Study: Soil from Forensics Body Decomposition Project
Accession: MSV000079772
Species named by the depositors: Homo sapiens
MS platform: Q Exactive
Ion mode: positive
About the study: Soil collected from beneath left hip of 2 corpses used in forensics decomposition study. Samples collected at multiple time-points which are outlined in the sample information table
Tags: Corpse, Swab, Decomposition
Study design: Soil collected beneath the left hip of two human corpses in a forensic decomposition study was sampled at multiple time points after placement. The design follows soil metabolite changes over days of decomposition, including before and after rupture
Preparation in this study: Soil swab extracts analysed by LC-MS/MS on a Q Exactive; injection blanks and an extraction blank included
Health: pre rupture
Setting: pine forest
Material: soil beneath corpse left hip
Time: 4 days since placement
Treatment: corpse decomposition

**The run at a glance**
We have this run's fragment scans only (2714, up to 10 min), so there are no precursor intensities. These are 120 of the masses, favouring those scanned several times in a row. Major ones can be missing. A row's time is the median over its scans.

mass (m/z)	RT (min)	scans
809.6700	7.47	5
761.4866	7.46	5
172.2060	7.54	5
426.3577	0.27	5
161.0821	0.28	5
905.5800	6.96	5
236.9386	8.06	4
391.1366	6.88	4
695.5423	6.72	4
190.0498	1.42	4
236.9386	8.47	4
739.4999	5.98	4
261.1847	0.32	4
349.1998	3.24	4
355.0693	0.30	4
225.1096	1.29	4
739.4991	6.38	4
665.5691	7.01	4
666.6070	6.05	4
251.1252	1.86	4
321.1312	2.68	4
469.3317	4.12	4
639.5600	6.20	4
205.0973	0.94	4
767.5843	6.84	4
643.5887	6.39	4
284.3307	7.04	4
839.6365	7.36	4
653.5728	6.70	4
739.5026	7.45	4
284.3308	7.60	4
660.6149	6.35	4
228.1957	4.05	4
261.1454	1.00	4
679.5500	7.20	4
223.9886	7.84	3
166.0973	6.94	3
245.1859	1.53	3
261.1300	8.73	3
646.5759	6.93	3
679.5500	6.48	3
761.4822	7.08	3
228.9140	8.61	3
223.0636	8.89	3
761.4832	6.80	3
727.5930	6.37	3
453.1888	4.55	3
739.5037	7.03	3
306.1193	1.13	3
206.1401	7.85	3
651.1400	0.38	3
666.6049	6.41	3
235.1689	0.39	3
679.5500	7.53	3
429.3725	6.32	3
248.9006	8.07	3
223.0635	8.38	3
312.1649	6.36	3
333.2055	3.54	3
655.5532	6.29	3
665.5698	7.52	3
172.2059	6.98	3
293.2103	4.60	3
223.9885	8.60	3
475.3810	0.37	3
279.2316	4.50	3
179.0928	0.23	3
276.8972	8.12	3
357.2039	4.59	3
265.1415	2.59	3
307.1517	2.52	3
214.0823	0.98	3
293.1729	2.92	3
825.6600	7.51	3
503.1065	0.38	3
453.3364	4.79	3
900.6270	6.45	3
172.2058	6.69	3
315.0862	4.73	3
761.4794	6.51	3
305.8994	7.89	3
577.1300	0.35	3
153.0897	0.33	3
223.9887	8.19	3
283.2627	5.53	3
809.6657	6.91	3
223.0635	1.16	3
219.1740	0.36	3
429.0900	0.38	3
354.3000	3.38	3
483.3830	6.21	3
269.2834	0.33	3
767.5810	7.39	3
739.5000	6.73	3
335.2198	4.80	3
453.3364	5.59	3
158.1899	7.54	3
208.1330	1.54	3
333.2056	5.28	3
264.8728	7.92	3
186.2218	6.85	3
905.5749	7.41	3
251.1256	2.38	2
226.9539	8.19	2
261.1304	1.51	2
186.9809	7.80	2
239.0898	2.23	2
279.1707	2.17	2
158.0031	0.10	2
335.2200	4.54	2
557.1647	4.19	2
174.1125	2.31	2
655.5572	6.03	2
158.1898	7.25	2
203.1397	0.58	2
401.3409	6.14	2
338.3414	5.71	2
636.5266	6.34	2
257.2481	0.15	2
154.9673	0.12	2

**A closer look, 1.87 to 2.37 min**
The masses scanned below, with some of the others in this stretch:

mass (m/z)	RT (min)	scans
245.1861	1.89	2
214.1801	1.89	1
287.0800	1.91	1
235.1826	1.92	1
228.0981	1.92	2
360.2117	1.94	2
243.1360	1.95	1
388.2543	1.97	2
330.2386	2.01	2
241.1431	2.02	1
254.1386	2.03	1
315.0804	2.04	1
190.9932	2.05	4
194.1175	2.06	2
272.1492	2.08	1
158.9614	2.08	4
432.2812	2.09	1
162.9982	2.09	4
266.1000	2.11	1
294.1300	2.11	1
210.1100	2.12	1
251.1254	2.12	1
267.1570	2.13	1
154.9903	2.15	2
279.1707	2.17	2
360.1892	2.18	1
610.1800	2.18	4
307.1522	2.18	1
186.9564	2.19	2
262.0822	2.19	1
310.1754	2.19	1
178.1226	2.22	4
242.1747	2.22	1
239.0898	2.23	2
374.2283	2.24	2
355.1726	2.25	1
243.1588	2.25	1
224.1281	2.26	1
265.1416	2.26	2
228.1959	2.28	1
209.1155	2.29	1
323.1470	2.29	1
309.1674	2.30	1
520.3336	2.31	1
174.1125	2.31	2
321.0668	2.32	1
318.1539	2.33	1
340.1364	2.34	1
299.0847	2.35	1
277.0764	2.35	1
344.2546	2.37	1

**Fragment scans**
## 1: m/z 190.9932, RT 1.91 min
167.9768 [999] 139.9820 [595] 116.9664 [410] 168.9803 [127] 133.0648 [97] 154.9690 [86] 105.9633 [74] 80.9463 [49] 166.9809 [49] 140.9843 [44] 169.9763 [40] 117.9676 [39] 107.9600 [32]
Likely inorganic or metal-containing ion.

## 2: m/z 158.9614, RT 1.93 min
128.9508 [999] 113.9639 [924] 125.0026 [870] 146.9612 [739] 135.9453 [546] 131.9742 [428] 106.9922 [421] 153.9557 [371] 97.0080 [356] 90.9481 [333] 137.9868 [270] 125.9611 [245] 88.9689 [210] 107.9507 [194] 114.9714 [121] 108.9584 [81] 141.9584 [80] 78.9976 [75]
Likely salt cluster ion.

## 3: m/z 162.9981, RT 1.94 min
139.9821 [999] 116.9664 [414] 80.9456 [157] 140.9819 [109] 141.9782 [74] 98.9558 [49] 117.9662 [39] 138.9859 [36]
Likely inorganic or metal-containing ion.

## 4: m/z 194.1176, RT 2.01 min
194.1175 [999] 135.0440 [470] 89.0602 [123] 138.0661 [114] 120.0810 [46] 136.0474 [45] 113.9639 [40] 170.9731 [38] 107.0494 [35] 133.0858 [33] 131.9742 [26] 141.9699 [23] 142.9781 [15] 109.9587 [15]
The ion is C11H16NO2+.
Fragment ions:
  194.1175 = C11H16NO2+ (precursor)
  135.0440 = C8H7O2+ loss of C3H9N
  120.0810 = C8H10N+ loss of C3H6O2
  107.0494 = C7H7O+ loss of C4H9NO

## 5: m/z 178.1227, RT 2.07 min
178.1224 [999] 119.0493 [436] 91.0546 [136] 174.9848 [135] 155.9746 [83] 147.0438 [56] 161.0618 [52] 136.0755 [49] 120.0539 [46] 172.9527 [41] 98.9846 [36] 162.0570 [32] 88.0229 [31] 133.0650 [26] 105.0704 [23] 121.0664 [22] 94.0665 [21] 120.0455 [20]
The ion is C11H16NO+.
Fragment ions:
  178.1224 = C11H16NO+ (precursor)
  136.0755 = C8H10NO+ loss of C3H6
  133.0650 = C9H9O+ loss of C2H7N
  120.0455 = C7H6NO+ loss of C4H10
  119.0493 = C8H7O+ loss of C3H9N
  105.0704 = C8H9+ loss of C3H7NO
  91.0546 = C7H7+ loss of C4H9NO
Ranked candidates for C11H16NO [M]+:
  0.15 trimethyl(phenacyl)azanium, C[N+](C)(C)CC(=O)c1ccccc1
  0.05 [(E)-2-(4-hydroxyphenyl)ethenyl]-trimethylazanium, C[N+](C)(C)C=Cc1ccc(O)cc1
  0.03 trimethyl-(4-methylbenzoyl)azanium, Cc1ccc(C(=O)[N+](C)(C)C)cc1
  0.77 other

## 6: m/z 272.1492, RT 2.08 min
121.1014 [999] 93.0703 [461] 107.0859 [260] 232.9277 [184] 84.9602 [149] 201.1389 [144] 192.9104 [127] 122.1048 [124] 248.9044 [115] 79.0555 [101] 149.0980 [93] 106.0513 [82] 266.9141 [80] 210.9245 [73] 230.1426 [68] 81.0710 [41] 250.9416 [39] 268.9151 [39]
Best ion formula, uncertain: C13H22NO5+.
Fragment ions:
  107.0859 = C8H11+ loss of C5H11NO5
  93.0703 = C7H9+ loss of C6H13NO5
  81.0710 = C6H9+ loss of C7H13NO5

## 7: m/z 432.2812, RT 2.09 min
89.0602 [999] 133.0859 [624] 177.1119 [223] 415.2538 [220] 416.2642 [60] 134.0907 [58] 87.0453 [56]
[M+NH4]+ of C18H38O10, probably Nonaethylene glycol, OCCOCCOCCOCCOCCOCCOCCOCCOCCO.
Fragment ions:
  415.2538 = C18H39O10+ loss of NH3
  177.1119 = C8H17O4+
  133.0859 = C6H13O3+
  89.0602 = C4H9O2+
Ranked candidates for C18H38O10 [M+NH4]+:
  0.87 Nonaethylene glycol, OCCOCCOCCOCCOCCOCCOCCOCCOCCO
  0.13 other

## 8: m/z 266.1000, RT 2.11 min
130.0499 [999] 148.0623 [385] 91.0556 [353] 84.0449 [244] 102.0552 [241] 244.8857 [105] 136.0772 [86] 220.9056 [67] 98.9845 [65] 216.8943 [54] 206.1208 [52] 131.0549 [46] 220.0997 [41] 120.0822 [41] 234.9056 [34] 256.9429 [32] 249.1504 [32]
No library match. No confident formula. Low-mass fragments fit 130.0499 C5H8NO3+, 102.0552 C4H8NO2+, 84.0449 C4H6NO+. Commonly read as 84.0449 (glutamate or glutamine fragment), though other structures fit.

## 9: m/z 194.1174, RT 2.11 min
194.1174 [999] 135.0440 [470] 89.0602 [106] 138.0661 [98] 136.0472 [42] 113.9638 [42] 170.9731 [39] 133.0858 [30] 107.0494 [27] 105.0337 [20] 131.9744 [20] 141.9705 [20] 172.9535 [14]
The ion is C11H16NO2+.
Fragment ions:
  194.1174 = C11H16NO2+ (precursor)
  135.0440 = C8H7O2+ loss of C3H9N
  107.0494 = C7H7O+ loss of C4H9NO
  105.0337 = C7H5O+ loss of C4H11NO

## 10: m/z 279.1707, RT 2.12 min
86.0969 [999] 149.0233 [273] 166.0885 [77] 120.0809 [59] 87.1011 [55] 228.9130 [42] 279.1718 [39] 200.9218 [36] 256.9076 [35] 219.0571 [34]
Likely formula C15H22N2O3 ([M+H]+, ion C15H23N2O3+). Likely class: Carboxylic acids and derivatives. This scan alone may not settle the call.
Fragment ions:
  279.1718 = C15H23N2O3+ (precursor)
  149.0233 = C8H5O3+ loss of C7H18N2
  120.0809 = C8H10N+ loss of C7H13NO3
  86.0969 = C5H12N+ loss of C10H11NO3

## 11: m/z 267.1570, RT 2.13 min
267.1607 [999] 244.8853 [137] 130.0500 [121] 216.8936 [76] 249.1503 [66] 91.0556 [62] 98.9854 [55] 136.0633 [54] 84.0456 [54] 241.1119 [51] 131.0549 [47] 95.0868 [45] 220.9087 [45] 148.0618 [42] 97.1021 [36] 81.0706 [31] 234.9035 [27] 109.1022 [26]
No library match. No confident formula. Low-mass fragments fit 148.0618 C6H6N5+, 81.0706 C6H9+.

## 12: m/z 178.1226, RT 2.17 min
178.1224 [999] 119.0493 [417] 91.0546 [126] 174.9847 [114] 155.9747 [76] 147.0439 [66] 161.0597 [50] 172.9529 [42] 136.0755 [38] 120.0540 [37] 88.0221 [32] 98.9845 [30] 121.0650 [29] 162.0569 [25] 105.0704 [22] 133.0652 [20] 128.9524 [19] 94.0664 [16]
The ion is C11H16NO+.
Fragment ions:
  178.1224 = C11H16NO+ (precursor)
  136.0755 = C8H10NO+ loss of C3H6
  133.0652 = C9H9O+ loss of C2H7N
  121.0650 = C8H9O+ loss of C3H7N
  119.0493 = C8H7O+ loss of C3H9N
  105.0704 = C8H9+ loss of C3H7NO
  91.0546 = C7H7+ loss of C4H9NO

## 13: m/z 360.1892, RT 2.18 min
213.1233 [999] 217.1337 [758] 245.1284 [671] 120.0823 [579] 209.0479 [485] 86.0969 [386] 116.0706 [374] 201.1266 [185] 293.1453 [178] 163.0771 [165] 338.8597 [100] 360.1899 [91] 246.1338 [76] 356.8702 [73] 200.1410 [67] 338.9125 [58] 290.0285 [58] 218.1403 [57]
[M+H]+ of C19H25N3O4; a weak lead is Phe-Pro-Pro, NC(Cc1ccccc1)C(=O)N1CCCC1C(=O)N1CCCC1C(=O)O or something close to it.
Fragment ions:
  360.1899 = C19H26N3O4+ (precursor)
  245.1284 = C14H17N2O2+ loss of C5H9NO2
  217.1337 = C13H17N2O+ loss of C6H9NO3
  213.1233 = C10H17N2O3+ loss of C9H9NO
  201.1266 = C12H15N3+•
  116.0706 = C5H10NO2+
  86.0969 = C5H12N+

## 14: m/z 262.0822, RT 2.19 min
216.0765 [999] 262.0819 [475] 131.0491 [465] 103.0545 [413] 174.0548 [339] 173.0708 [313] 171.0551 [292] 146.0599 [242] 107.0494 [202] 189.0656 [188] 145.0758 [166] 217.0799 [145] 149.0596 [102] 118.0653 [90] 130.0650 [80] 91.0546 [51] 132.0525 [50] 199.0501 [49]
Likely formula C12H11N3O4 ([M+H]+, ion C12H12N3O4+).
Fragment ions:
  262.0819 = C12H12N3O4+ (precursor)
  216.0765 = C11H10N3O2+ loss of CH2O2
  199.0501 = C11H7N2O2+ loss of CH5NO2
  189.0656 = C10H9N2O2+ loss of C2H3NO2
  174.0548 = C10H8NO2+ loss of C2H4N2O2
  173.0708 = C10H9N2O+ loss of C2H3NO3
  171.0551 = C10H7N2O+ loss of C2H5NO3
  149.0596 = C9H9O2+ loss of C3H3N3O2
  146.0599 = C9H8NO+ loss of C3H4N2O3
  145.0758 = C9H9N2+ loss of C3H3NO4
  131.0491 = C9H7O+ loss of C3H5N3O3
  130.0650 = C9H8N+ loss of C3H4N2O4
  118.0653 = C8H8N+ loss of C4H4N2O4
  107.0494 = C7H7O+ loss of C5H5N3O3
  103.0545 = C8H7+ loss of C4H5N3O4
  91.0546 = C7H7+ loss of C5H5N3O4
Ranked candidates for C12H11N3O4 [M+H]+:
  0.20 O=C1NC(=NC(Cc2ccccc2)C(=O)O)NC1=O (in silico)
  0.03 O=C1NC(=O)C(=NC(Cc2ccccc2)C(=O)O)N1 (in silico)
  0.77 other

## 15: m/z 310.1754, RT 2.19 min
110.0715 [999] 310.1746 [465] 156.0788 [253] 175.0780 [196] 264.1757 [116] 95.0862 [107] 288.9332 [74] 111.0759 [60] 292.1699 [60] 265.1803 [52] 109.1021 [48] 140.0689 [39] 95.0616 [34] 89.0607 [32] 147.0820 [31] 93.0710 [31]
Likely formula C15H23N3O4 ([M+H]+, ion C15H24N3O4+).
Fragment ions:
  310.1746 = C15H24N3O4+ (precursor)
  110.0715 = C5H8N3+
  109.1021 = C8H13+
  95.0862 = C7H11+

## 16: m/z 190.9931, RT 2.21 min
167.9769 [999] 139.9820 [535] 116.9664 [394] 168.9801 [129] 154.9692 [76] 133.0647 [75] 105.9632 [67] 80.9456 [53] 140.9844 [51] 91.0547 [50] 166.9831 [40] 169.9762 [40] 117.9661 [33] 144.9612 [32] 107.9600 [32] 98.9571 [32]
Likely inorganic or metal-containing ion.

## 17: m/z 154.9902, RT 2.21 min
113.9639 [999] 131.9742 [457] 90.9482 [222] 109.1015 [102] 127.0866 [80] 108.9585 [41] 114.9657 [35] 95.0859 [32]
Likely iron adduct ion: FeC4H7N2O+.

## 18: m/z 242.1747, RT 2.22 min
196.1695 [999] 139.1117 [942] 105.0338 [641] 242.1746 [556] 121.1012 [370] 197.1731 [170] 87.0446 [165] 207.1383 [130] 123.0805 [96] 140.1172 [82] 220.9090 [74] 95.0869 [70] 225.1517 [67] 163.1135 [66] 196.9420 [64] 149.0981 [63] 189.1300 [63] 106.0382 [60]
The ion is C13H24NO3+.
Fragment ions:
  242.1746 = C13H24NO3+ (precursor)
  207.1383 = C13H19O2+ loss of H2O + NH3
  196.1695 = C12H22NO+ loss of CH2O2
  139.1117 = C9H15O+ loss of C4H9NO2
  123.0805 = C8H11O+ loss of C5H13NO2
  105.0338 = C7H5O+
  87.0446 = C4H7O2+ loss of C9H17NO

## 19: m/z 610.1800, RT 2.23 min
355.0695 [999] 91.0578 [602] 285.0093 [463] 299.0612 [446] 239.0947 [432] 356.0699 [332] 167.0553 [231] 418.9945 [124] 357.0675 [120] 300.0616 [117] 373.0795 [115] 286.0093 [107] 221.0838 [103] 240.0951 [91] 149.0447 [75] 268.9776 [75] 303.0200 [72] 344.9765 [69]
Likely siloxane background ion.

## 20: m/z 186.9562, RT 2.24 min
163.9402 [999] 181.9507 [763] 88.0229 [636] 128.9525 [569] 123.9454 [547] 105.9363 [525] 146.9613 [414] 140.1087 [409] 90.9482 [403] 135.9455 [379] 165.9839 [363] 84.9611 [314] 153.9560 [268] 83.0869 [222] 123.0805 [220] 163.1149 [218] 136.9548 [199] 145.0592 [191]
Likely iron adduct ion: FeC4H5NO4+. This scan alone may not settle the call.

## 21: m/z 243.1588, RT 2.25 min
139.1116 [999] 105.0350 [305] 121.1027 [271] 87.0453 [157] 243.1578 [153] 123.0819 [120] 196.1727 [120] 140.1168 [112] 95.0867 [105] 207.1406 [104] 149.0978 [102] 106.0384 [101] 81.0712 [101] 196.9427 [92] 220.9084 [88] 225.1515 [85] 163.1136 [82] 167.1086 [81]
Best ion formula, uncertain: C13H23O4+. This spectrum alone may not be enough to confirm it.

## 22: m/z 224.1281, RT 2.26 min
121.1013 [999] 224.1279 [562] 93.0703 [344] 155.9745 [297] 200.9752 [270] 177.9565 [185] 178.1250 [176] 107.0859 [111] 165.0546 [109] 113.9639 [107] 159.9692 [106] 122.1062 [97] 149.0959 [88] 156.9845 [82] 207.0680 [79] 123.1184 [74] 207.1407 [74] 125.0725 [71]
The ion is C12H18NO3+. Likely class: Carboxylic acids and derivatives.
Fragment ions:
  224.1279 = C12H18NO3+ (precursor)
  165.0546 = C9H9O3+ loss of C3H9N
  149.0959 = C10H13O+ loss of C2H5NO2
  107.0859 = C8H11+ loss of C4H7NO3
  93.0703 = C7H9+ loss of C5H9NO3

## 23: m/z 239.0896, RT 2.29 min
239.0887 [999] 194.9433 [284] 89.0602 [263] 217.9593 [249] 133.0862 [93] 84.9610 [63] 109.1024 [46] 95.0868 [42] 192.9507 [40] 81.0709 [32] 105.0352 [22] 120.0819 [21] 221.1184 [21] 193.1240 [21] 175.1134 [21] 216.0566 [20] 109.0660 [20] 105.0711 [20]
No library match. No confident formula. Low-mass fragments fit 133.0862 C6H13O3+, 89.0602 C4H9O2+. Commonly read as 133.0862 (polyethylene glycol unit), 89.0602 (polyethylene glycol unit), though other structures fit.

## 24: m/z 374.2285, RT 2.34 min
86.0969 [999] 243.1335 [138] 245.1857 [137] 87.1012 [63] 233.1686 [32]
[M+H]+ of C17H31N3O6; a weak lead is CC(C)CC(NC(=O)C(CC(C)C)NC(=O)CCC(N)C(=O)O)C(=O)O or something close to it. Likely class: Carboxylic acids and derivatives.
Fragment ions:
  245.1857 = C12H25N2O3+ loss of C5H7NO3
  243.1335 = C11H19N2O4+ loss of C6H13NO2
  86.0969 = C5H12N+
Ranked candidates for C17H31N3O6 [M+H]+:
  0.41 CC(C)CC(NC(=O)C(CC(C)C)NC(=O)CCC(N)C(=O)O)C(=O)O
  0.04 CCCCC(NC(=O)C(CC(C)C)NC(=O)CCC(N)C(=O)O)C(=O)O
  0.55 other

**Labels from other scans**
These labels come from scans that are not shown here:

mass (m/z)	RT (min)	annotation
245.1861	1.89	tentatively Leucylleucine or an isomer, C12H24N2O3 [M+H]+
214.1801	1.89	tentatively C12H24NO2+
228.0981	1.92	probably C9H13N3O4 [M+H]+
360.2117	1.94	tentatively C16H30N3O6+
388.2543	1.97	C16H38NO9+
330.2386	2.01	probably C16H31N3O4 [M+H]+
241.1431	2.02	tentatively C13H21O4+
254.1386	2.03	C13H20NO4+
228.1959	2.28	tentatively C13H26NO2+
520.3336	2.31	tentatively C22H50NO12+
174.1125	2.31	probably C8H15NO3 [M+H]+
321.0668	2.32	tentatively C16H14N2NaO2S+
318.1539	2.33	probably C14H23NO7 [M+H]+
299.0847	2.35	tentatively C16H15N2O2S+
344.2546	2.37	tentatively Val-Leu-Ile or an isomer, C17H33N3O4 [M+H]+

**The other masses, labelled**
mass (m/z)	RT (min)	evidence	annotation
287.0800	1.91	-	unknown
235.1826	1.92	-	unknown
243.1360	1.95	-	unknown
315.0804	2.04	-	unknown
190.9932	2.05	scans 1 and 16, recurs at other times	probably an inorganic or metal-containing ion (perhaps background, or a peak's tail)
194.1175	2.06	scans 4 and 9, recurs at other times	C11H16NO2+ (perhaps background, or a peak's tail)
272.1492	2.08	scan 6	tentatively C13H22NO5+
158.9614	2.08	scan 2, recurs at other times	probably a salt cluster ion (perhaps background, or a peak's tail)
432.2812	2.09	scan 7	likely Nonaethylene glycol, C18H38O10 [M+NH4]+, usually a lab contaminant
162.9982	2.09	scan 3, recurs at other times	probably an inorganic or metal-containing ion (perhaps background, or a peak's tail)
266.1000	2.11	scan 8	unknown
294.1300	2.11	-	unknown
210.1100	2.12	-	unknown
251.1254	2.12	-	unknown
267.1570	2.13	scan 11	unknown
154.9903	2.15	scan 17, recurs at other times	probably an iron adduct ion (perhaps background, or a peak's tail)
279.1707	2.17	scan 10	probably C15H22N2O3 [M+H]+
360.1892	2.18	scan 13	tentatively Phe-Pro-Pro or an isomer, C19H25N3O4 [M+H]+
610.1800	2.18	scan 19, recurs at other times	probably a siloxane background ion (perhaps background, or a peak's tail)
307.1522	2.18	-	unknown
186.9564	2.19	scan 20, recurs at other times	probably an iron adduct ion (perhaps background, or a peak's tail)
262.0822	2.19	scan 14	probably C12H11N3O4 [M+H]+
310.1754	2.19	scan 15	probably C15H23N3O4 [M+H]+
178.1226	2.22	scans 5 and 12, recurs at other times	C11H16NO+ (perhaps background, or a peak's tail)
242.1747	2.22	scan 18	C13H24NO3+
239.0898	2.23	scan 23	unknown
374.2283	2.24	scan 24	tentatively CC(C)CC(NC(=O)C(CC(C)C)NC(=O)CCC(N)C(=O)O)C(=O)O or an isomer, C17H31N3O6 [M+H]+
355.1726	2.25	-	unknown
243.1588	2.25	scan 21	tentatively C13H23O4+
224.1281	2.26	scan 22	C12H18NO3+
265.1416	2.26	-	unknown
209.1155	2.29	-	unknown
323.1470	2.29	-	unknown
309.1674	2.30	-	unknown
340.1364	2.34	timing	probably [M+Na]+ of the molecule that gives 318.1539 (C14H23NO7)
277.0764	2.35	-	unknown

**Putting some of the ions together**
- At 2.33 min, 2 masses probably come from one molecule, C14H23NO7: 318.1539 [M+H]+ and 340.1364 [M+Na]+.